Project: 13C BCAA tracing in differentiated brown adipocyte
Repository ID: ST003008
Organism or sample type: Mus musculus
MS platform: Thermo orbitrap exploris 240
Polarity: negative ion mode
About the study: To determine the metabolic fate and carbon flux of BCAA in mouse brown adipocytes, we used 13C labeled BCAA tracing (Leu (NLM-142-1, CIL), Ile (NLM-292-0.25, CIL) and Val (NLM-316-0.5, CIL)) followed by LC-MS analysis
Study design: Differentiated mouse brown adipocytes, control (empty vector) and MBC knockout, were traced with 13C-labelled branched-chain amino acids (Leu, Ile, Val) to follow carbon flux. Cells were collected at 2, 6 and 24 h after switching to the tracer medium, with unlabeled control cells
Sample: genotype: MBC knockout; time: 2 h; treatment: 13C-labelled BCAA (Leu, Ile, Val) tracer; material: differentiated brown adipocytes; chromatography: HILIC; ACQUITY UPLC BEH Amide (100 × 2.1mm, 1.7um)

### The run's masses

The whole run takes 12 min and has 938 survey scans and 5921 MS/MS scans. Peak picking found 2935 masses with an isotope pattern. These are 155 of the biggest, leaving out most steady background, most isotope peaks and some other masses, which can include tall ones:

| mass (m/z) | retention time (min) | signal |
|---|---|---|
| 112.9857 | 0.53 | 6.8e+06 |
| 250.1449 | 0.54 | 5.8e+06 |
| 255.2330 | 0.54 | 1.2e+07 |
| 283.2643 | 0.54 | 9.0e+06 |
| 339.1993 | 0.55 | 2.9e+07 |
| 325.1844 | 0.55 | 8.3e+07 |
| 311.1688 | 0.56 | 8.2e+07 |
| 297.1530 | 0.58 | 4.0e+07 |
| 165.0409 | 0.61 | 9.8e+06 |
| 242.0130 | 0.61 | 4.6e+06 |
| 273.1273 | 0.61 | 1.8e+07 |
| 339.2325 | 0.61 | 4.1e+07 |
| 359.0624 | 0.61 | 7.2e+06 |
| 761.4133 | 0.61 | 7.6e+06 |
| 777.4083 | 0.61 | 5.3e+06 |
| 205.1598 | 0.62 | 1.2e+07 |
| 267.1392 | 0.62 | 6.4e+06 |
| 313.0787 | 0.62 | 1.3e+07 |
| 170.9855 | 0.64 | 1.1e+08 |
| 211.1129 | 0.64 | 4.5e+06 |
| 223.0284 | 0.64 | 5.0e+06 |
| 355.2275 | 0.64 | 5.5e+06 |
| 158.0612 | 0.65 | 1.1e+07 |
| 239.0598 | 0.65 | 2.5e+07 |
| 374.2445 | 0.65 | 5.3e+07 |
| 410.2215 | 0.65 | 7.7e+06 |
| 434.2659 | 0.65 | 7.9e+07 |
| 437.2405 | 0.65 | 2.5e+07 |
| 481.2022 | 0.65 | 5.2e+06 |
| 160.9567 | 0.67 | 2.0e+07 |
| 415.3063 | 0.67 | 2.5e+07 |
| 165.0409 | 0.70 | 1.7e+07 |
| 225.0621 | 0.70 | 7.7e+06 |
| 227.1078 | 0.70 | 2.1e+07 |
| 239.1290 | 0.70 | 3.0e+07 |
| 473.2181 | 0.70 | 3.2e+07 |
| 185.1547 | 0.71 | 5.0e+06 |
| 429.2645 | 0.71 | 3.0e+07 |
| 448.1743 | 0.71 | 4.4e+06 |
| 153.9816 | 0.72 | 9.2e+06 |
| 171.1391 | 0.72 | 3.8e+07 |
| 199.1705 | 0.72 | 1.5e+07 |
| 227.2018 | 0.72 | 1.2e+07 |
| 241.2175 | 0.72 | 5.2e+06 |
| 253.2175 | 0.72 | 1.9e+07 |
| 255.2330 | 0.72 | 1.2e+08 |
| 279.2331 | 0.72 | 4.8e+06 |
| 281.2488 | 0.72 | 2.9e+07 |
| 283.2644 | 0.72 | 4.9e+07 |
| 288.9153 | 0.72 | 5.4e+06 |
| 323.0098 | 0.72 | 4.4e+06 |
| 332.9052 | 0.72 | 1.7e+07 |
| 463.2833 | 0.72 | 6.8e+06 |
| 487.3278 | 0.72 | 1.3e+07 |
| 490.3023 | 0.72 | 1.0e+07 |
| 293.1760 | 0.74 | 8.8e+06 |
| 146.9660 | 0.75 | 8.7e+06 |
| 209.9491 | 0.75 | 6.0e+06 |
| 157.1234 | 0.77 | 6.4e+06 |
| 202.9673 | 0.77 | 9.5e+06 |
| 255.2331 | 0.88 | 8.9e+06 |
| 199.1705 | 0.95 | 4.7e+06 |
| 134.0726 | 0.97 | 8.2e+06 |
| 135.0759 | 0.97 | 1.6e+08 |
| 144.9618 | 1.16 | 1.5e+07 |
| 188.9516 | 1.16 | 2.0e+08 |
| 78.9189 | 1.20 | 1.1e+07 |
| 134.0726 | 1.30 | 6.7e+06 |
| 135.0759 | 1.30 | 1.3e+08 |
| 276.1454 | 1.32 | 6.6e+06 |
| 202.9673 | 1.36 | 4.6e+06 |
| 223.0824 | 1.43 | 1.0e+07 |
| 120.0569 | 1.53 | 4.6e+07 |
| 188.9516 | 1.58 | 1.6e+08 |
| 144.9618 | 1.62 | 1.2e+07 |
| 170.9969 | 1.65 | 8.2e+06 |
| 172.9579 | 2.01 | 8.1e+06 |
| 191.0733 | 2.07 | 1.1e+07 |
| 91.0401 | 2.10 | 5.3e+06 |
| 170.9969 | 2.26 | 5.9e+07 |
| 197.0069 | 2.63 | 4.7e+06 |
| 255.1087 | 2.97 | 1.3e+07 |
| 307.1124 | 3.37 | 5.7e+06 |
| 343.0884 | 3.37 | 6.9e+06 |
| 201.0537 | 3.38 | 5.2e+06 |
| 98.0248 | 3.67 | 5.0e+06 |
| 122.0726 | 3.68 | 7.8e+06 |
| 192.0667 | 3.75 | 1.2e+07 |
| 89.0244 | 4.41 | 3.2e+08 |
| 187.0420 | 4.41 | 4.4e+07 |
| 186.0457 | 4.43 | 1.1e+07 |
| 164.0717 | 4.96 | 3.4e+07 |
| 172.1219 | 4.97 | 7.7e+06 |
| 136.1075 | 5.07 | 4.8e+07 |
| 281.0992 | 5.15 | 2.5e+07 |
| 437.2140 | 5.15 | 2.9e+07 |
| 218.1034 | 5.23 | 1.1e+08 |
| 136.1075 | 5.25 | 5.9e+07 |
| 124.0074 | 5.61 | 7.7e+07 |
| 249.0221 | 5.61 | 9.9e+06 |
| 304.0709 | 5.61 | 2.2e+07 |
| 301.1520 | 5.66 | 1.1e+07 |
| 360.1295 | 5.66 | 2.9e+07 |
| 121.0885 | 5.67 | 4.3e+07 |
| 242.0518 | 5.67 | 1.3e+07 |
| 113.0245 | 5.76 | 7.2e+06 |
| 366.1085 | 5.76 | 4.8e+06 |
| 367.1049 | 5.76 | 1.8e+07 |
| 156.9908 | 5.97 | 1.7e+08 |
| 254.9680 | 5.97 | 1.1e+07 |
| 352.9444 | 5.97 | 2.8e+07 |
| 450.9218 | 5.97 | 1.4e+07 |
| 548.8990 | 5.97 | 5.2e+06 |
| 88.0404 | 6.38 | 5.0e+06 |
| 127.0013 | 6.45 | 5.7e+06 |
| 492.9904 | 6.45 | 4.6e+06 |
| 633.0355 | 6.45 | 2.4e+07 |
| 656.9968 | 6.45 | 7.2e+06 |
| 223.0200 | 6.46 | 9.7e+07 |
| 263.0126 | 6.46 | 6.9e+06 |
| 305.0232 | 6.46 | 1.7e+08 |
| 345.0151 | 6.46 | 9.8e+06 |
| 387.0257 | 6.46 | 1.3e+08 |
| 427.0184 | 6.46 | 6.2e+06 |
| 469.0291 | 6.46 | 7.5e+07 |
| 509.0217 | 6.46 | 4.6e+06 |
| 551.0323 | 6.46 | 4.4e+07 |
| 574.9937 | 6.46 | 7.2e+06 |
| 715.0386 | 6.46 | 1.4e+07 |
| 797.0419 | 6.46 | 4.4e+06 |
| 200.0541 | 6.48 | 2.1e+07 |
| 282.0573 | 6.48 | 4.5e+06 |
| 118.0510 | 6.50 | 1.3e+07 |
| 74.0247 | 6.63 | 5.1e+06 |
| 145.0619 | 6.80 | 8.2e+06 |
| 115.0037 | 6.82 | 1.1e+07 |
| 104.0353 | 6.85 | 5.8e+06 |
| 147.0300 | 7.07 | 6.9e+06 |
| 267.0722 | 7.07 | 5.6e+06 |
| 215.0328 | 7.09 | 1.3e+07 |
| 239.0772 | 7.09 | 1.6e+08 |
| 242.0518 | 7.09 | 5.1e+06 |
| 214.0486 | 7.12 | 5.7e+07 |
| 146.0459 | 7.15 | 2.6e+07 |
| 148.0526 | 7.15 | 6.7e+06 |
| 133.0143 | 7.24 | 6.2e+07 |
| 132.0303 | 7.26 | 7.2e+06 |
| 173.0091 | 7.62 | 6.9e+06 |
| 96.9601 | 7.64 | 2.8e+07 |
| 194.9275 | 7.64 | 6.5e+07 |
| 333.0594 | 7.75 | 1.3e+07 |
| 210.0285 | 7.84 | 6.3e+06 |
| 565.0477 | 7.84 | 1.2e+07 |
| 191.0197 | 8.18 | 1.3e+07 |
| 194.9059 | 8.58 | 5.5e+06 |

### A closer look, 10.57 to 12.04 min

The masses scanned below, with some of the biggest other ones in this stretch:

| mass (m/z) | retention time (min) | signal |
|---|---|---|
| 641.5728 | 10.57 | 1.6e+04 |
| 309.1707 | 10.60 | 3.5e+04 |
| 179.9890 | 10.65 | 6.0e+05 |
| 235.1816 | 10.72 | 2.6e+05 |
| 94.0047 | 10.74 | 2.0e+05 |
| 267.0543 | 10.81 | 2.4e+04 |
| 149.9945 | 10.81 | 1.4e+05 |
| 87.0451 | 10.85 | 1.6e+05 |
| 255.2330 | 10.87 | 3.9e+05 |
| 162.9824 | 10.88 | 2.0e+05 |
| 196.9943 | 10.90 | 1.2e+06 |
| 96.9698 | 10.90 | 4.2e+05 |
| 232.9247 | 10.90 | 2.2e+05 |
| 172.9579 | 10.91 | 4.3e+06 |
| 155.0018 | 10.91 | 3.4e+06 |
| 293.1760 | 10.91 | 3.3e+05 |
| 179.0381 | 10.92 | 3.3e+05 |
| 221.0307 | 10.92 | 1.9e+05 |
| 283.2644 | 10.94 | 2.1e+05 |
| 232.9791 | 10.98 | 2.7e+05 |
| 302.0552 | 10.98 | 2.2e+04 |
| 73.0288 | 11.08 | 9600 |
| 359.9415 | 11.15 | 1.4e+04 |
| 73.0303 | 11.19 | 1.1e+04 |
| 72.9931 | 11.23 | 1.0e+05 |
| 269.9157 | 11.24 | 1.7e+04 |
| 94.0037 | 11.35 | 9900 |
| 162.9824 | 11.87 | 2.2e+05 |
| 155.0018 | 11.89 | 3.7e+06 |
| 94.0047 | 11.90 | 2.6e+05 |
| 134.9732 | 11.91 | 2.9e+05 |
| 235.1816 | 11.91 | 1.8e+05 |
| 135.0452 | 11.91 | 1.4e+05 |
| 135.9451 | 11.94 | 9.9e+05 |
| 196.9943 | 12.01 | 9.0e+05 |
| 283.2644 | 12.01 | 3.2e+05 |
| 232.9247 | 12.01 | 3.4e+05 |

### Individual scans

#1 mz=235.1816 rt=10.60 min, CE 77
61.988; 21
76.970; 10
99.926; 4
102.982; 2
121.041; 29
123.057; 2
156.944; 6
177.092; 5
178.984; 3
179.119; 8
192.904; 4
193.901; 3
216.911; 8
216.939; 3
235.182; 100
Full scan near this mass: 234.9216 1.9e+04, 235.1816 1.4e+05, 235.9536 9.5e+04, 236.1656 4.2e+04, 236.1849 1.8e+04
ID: Mass differences fit C4H8 to 179.119. By mass alone: 123.057 C6H7N2O-. No formula scored well. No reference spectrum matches.

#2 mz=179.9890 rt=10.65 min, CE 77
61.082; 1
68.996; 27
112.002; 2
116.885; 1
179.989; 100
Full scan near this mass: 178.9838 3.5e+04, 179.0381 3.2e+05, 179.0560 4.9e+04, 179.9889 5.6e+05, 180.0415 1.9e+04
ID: C3F6NO-; most likely C3HF6NO as [M-H]-. No structure assigned. A better scan would help confirm this.
Candidates for C3HF6NO [M-H]-, with the chance of each: N-(1,1,1,3,3,3-hexafluoropropan-2-ylidene)hydroxylamine, ON=C(C(F)(F)F)C(F)(F)F 21%; 2,2,2-trifluoro-N-(trifluoromethyl)acetamide, O=C(NC(F)(F)F)C(F)(F)F 20%; other 59%
Fragment ions: 179.989 C3F6NO- (precursor); 68.996 CF3-

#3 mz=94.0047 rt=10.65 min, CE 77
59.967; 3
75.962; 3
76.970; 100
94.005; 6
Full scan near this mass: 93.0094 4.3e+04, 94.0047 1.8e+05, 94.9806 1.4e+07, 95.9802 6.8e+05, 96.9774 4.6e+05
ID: Reads as inorganic or metal-containing ion.

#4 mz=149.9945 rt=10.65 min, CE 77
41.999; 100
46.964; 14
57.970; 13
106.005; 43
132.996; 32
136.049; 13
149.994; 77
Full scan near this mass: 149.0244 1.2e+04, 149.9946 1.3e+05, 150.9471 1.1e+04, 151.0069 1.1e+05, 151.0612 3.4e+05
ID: Best ion formula, uncertain: C5N3O3-.

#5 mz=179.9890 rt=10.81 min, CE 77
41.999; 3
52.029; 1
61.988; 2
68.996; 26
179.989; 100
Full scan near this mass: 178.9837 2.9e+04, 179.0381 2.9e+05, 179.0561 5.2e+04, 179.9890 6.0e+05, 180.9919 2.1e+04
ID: C3F6NO-; most likely C3HF6NO as [M-H]-. No structure assigned.
Candidates for C3HF6NO [M-H]-, with the chance of each: N-(1,1,1,3,3,3-hexafluoropropan-2-ylidene)hydroxylamine, ON=C(C(F)(F)F)C(F)(F)F 29%; 2,2,2-trifluoro-N-(trifluoromethyl)acetamide, O=C(NC(F)(F)F)C(F)(F)F 28%; other 43%
Fragment ions: 179.989 C3F6NO- (precursor); 68.996 CF3-; 41.999 CNO-

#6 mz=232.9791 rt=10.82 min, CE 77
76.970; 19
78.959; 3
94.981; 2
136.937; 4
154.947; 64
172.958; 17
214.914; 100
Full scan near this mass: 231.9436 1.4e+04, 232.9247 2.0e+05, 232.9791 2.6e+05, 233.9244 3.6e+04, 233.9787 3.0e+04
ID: Reads as inorganic or metal-containing ion.

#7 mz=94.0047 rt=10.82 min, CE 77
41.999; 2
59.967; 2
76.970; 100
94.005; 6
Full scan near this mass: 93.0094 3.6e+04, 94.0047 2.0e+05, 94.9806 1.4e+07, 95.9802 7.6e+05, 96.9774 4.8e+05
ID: Reads as inorganic or metal-containing ion.

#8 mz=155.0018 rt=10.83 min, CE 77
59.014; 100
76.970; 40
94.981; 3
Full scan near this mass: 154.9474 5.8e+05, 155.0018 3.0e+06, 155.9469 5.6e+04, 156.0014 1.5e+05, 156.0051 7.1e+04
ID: Best ion formula, uncertain: C3H7O5S-. This spectrum alone may not be enough to confirm it.
Candidates for C3H8O5S [M-H]-, with the chance of each: LLQ, O=S(=O)(O)CC(O)CO 45%; 2,2-dihydroxypropane-1-sulfonic acid, CC(O)(O)CS(=O)(=O)O 3%; other 52%
Fragment ions: 76.970 CHO2S- (loss of C2H6O3); 59.014 C2H3O2- (loss of CH4O3S)

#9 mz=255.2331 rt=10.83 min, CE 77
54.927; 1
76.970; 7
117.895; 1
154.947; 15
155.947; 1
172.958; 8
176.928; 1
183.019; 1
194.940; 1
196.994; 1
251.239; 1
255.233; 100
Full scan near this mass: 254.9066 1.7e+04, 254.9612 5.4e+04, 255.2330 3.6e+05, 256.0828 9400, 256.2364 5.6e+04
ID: The ion is C16H31O2-.

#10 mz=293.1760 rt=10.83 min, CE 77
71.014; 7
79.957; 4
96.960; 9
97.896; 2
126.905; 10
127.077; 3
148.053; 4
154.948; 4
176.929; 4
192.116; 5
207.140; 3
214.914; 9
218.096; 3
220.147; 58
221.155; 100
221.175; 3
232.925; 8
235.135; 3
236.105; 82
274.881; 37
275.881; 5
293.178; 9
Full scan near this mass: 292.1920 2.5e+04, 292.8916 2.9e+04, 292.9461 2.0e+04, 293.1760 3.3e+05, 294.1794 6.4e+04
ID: Tentative formulas, best first: C17H25O4-, score 0.88. If C17H25O4-: fragments: 221.155 C14H21O2-, 71.014 C3H3O2-. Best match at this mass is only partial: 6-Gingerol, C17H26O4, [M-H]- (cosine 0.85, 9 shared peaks).

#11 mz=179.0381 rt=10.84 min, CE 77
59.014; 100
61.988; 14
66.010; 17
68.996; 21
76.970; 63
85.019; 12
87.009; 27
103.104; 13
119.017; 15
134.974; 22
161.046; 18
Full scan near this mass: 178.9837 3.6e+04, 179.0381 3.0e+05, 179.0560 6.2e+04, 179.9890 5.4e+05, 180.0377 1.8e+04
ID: Mass differences fit C2H4O2 to 119.017. Tentative formulas, best first: C6H11O4S-, score 0.87. If C6H11O4S-: fragments: 119.017 C4H7O2S-, 87.009 C3H3O3-, 76.970 CHO2S-, 59.014 C2H3O2-. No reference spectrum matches.

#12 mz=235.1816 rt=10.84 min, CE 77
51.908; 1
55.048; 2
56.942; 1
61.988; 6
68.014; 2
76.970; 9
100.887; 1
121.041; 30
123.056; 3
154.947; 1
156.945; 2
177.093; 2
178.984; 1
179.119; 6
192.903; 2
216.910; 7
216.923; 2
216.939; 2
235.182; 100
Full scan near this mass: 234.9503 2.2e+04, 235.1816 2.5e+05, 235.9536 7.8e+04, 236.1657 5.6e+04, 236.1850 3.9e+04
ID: Mass differences fit C4H8 to 179.119. By mass alone: 123.056 C6H7N2O-, 68.014 C3H2NO-. Tentative formulas, best first: C14H23N2O-, score 0.38. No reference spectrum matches.

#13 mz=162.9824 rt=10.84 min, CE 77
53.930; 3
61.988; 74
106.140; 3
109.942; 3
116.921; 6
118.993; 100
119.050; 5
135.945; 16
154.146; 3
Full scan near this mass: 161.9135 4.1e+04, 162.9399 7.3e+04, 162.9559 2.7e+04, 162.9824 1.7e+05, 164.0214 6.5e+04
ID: Best ion formula, uncertain: C3F5O2-.
Fragment ions: 118.993 C2F5- (loss of CO2)

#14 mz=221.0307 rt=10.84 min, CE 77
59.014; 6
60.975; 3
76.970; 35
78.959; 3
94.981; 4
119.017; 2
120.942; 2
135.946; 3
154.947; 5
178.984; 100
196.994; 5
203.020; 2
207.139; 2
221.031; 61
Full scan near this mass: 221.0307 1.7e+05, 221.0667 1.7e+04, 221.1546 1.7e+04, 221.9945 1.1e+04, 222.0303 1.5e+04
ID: Reads as inorganic or metal-containing ion.

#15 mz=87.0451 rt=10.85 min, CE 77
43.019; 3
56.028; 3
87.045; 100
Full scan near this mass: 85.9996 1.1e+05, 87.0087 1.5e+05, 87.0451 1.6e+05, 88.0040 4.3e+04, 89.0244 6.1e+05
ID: Best ion formula, uncertain: C4H7O2-. A better scan would help confirm this. The spectrum may be mixed.

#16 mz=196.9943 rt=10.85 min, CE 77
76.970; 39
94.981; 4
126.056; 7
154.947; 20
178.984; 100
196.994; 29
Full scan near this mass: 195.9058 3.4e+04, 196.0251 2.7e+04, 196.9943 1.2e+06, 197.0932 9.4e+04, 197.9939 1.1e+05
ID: Reads as inorganic or metal-containing ion.

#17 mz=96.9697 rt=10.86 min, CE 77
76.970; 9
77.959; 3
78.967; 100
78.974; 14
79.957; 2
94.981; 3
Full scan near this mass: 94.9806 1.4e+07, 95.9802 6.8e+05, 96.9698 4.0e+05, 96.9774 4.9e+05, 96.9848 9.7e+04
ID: Reads as inorganic or metal-containing ion. The spectrum may be mixed.

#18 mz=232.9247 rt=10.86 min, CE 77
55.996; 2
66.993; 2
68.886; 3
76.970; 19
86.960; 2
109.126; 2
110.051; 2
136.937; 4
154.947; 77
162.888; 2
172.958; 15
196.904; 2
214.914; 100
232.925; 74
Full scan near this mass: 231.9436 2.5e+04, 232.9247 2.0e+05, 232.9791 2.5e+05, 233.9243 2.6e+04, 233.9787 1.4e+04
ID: Reads as inorganic or metal-containing ion. The spectrum may be mixed.

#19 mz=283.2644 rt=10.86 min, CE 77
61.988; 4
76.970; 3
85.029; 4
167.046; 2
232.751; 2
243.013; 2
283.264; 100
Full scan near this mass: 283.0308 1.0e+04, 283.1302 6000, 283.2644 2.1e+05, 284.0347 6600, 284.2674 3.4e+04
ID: The ion is C18H35O2-.

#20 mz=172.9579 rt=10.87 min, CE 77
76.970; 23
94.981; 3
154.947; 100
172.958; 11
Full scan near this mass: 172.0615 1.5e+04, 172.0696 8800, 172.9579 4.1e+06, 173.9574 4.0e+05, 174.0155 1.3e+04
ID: Reads as inorganic or metal-containing ion.

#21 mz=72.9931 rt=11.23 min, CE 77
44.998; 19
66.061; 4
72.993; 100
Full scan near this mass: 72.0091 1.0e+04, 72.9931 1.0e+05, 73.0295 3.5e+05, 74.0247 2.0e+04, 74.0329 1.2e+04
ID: The ion is C2HO3-. The spectrum may be mixed.
Candidates for C2H2O3 [M-H]-, with the chance of each: glyoxylate, O=CC(=O)O 21%; other 79%
Fragment ions: 72.993 C2HO3- (precursor); 44.998 CHO2- (loss of CO)

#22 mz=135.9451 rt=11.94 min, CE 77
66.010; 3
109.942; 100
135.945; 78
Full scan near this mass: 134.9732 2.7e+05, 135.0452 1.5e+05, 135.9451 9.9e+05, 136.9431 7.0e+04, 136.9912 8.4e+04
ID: Reads as inorganic or metal-containing ion.

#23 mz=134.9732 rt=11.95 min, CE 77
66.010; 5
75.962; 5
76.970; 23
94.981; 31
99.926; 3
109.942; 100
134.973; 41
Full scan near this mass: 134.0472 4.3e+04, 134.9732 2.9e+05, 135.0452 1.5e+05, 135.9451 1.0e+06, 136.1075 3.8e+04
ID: Reads as inorganic or metal-containing ion.

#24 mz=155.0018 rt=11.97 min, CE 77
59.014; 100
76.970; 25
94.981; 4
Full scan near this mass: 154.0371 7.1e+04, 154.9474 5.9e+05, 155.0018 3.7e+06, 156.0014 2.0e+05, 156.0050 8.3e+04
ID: Best ion formula, uncertain: C3H7O5S-. This spectrum alone may not be enough to confirm it.
Candidates for C3H8O5S [M-H]-, with the chance of each: LLQ, O=S(=O)(O)CC(O)CO 45%; 2,2-dihydroxypropane-1-sulfonic acid, CC(O)(O)CS(=O)(=O)O 3%; other 52%
Fragment ions: 94.981 CH3O3S- (loss of C2H4O2); 76.970 CHO2S- (loss of C2H6O3); 59.014 C2H3O2- (loss of CH4O3S)

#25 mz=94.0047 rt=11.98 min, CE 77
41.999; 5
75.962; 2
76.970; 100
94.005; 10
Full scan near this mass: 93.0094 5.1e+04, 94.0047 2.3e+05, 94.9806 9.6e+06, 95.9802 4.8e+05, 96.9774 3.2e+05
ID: Reads as inorganic or metal-containing ion.

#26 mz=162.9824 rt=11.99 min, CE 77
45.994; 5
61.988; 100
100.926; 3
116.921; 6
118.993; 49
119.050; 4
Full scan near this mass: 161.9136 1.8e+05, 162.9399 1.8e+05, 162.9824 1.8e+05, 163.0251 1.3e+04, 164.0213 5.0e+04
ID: Best ion formula, uncertain: C3F5O2-. A better scan would help confirm this. Some main peaks are unassigned, so the spectrum may be mixed. The spectrum may be mixed.

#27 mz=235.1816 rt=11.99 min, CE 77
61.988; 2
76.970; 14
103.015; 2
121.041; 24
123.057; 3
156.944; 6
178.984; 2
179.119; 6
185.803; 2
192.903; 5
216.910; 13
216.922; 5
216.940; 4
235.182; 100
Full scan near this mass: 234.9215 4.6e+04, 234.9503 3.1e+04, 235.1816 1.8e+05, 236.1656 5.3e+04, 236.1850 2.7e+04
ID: Mass differences fit C4H8 to 179.119. By mass alone: 123.057 C6H7N2O-. No formula scored well. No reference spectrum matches.

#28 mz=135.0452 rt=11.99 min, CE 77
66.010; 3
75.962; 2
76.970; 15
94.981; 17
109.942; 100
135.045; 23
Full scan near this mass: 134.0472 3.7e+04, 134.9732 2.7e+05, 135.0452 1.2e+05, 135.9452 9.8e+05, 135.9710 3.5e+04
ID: Best ion formula, uncertain: C8H7O2-. Some main peaks are unassigned, so the spectrum may be mixed. The spectrum may be mixed.

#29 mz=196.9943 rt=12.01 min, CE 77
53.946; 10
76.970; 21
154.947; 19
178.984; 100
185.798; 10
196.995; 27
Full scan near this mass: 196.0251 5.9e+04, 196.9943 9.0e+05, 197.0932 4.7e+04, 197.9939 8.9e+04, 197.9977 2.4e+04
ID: Reads as inorganic or metal-containing ion. A better scan would help confirm this.

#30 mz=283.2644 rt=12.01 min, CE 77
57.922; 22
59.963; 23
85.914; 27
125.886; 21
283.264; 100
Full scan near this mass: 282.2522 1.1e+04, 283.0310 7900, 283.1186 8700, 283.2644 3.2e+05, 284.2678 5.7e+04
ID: Best ion formula, uncertain: C18H35O2-.

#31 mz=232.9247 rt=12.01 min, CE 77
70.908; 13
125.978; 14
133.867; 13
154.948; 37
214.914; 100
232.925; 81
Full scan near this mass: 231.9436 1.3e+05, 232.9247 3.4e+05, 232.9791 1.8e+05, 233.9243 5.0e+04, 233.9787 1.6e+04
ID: Reads as inorganic or metal-containing ion.

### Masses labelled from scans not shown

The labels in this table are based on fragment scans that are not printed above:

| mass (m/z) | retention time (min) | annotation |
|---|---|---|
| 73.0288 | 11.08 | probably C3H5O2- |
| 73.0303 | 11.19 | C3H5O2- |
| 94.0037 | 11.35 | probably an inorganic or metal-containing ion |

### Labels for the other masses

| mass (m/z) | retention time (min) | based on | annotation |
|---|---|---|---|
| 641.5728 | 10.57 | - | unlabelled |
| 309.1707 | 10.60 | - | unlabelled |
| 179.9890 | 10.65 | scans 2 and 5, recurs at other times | probably C3HF6NO [M-H]- (perhaps background, or a peak's tail) |
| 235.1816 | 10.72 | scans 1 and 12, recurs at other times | unlabelled (perhaps background, or a peak's tail) |
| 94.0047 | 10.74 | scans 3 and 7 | probably an inorganic or metal-containing ion |
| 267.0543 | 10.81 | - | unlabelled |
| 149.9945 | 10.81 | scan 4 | tentatively C5N3O3- |
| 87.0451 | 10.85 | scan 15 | tentatively C4H7O2- (the spectrum may be mixed) |
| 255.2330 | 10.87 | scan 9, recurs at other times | probably C16H31O2- (perhaps background, or a peak's tail) |
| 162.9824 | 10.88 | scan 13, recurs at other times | tentatively C3F5O2- (perhaps background, or a peak's tail) |
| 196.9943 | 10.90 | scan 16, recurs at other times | probably an inorganic or metal-containing ion (perhaps background, or a peak's tail) |
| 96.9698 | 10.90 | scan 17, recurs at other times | probably an inorganic or metal-containing ion (perhaps background, or a peak's tail) |
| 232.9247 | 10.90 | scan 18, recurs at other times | probably an inorganic or metal-containing ion (perhaps background, or a peak's tail) |
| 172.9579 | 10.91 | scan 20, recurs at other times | probably an inorganic or metal-containing ion (perhaps background, or a peak's tail) |
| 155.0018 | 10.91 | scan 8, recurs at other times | tentatively C3H7O5S- (perhaps background, or a peak's tail) |
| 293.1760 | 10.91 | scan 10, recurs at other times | unlabelled (perhaps background, or a peak's tail) |
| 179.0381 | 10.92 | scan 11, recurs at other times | unlabelled (perhaps background, or a peak's tail) |
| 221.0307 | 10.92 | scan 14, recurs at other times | probably an inorganic or metal-containing ion (perhaps background, or a peak's tail) |
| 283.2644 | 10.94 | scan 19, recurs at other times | probably C18H35O2- (perhaps background, or a peak's tail) |
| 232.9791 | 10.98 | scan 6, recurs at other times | probably an inorganic or metal-containing ion (perhaps background, or a peak's tail) |
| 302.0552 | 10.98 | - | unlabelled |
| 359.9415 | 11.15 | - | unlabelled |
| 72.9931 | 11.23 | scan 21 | C2HO3- (the spectrum may be mixed) |
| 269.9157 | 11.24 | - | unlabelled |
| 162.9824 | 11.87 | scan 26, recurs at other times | tentatively C3F5O2- (the spectrum may be mixed) (perhaps background, or a peak's tail) |
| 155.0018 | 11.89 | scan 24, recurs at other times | tentatively C3H7O5S- (perhaps background, or a peak's tail) |
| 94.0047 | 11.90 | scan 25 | probably an inorganic or metal-containing ion |
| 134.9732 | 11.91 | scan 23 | probably an inorganic or metal-containing ion |
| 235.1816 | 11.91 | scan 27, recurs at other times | unlabelled (perhaps background, or a peak's tail) |
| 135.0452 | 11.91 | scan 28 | tentatively C8H7O2- (the spectrum may be mixed) |
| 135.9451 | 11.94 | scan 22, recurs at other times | probably an inorganic or metal-containing ion (perhaps background, or a peak's tail) |
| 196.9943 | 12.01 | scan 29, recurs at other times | probably an inorganic or metal-containing ion (perhaps background, or a peak's tail) |
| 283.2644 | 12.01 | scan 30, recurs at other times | tentatively C18H35O2- (perhaps background, or a peak's tail) |
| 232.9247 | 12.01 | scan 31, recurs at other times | probably an inorganic or metal-containing ion (perhaps background, or a peak's tail) |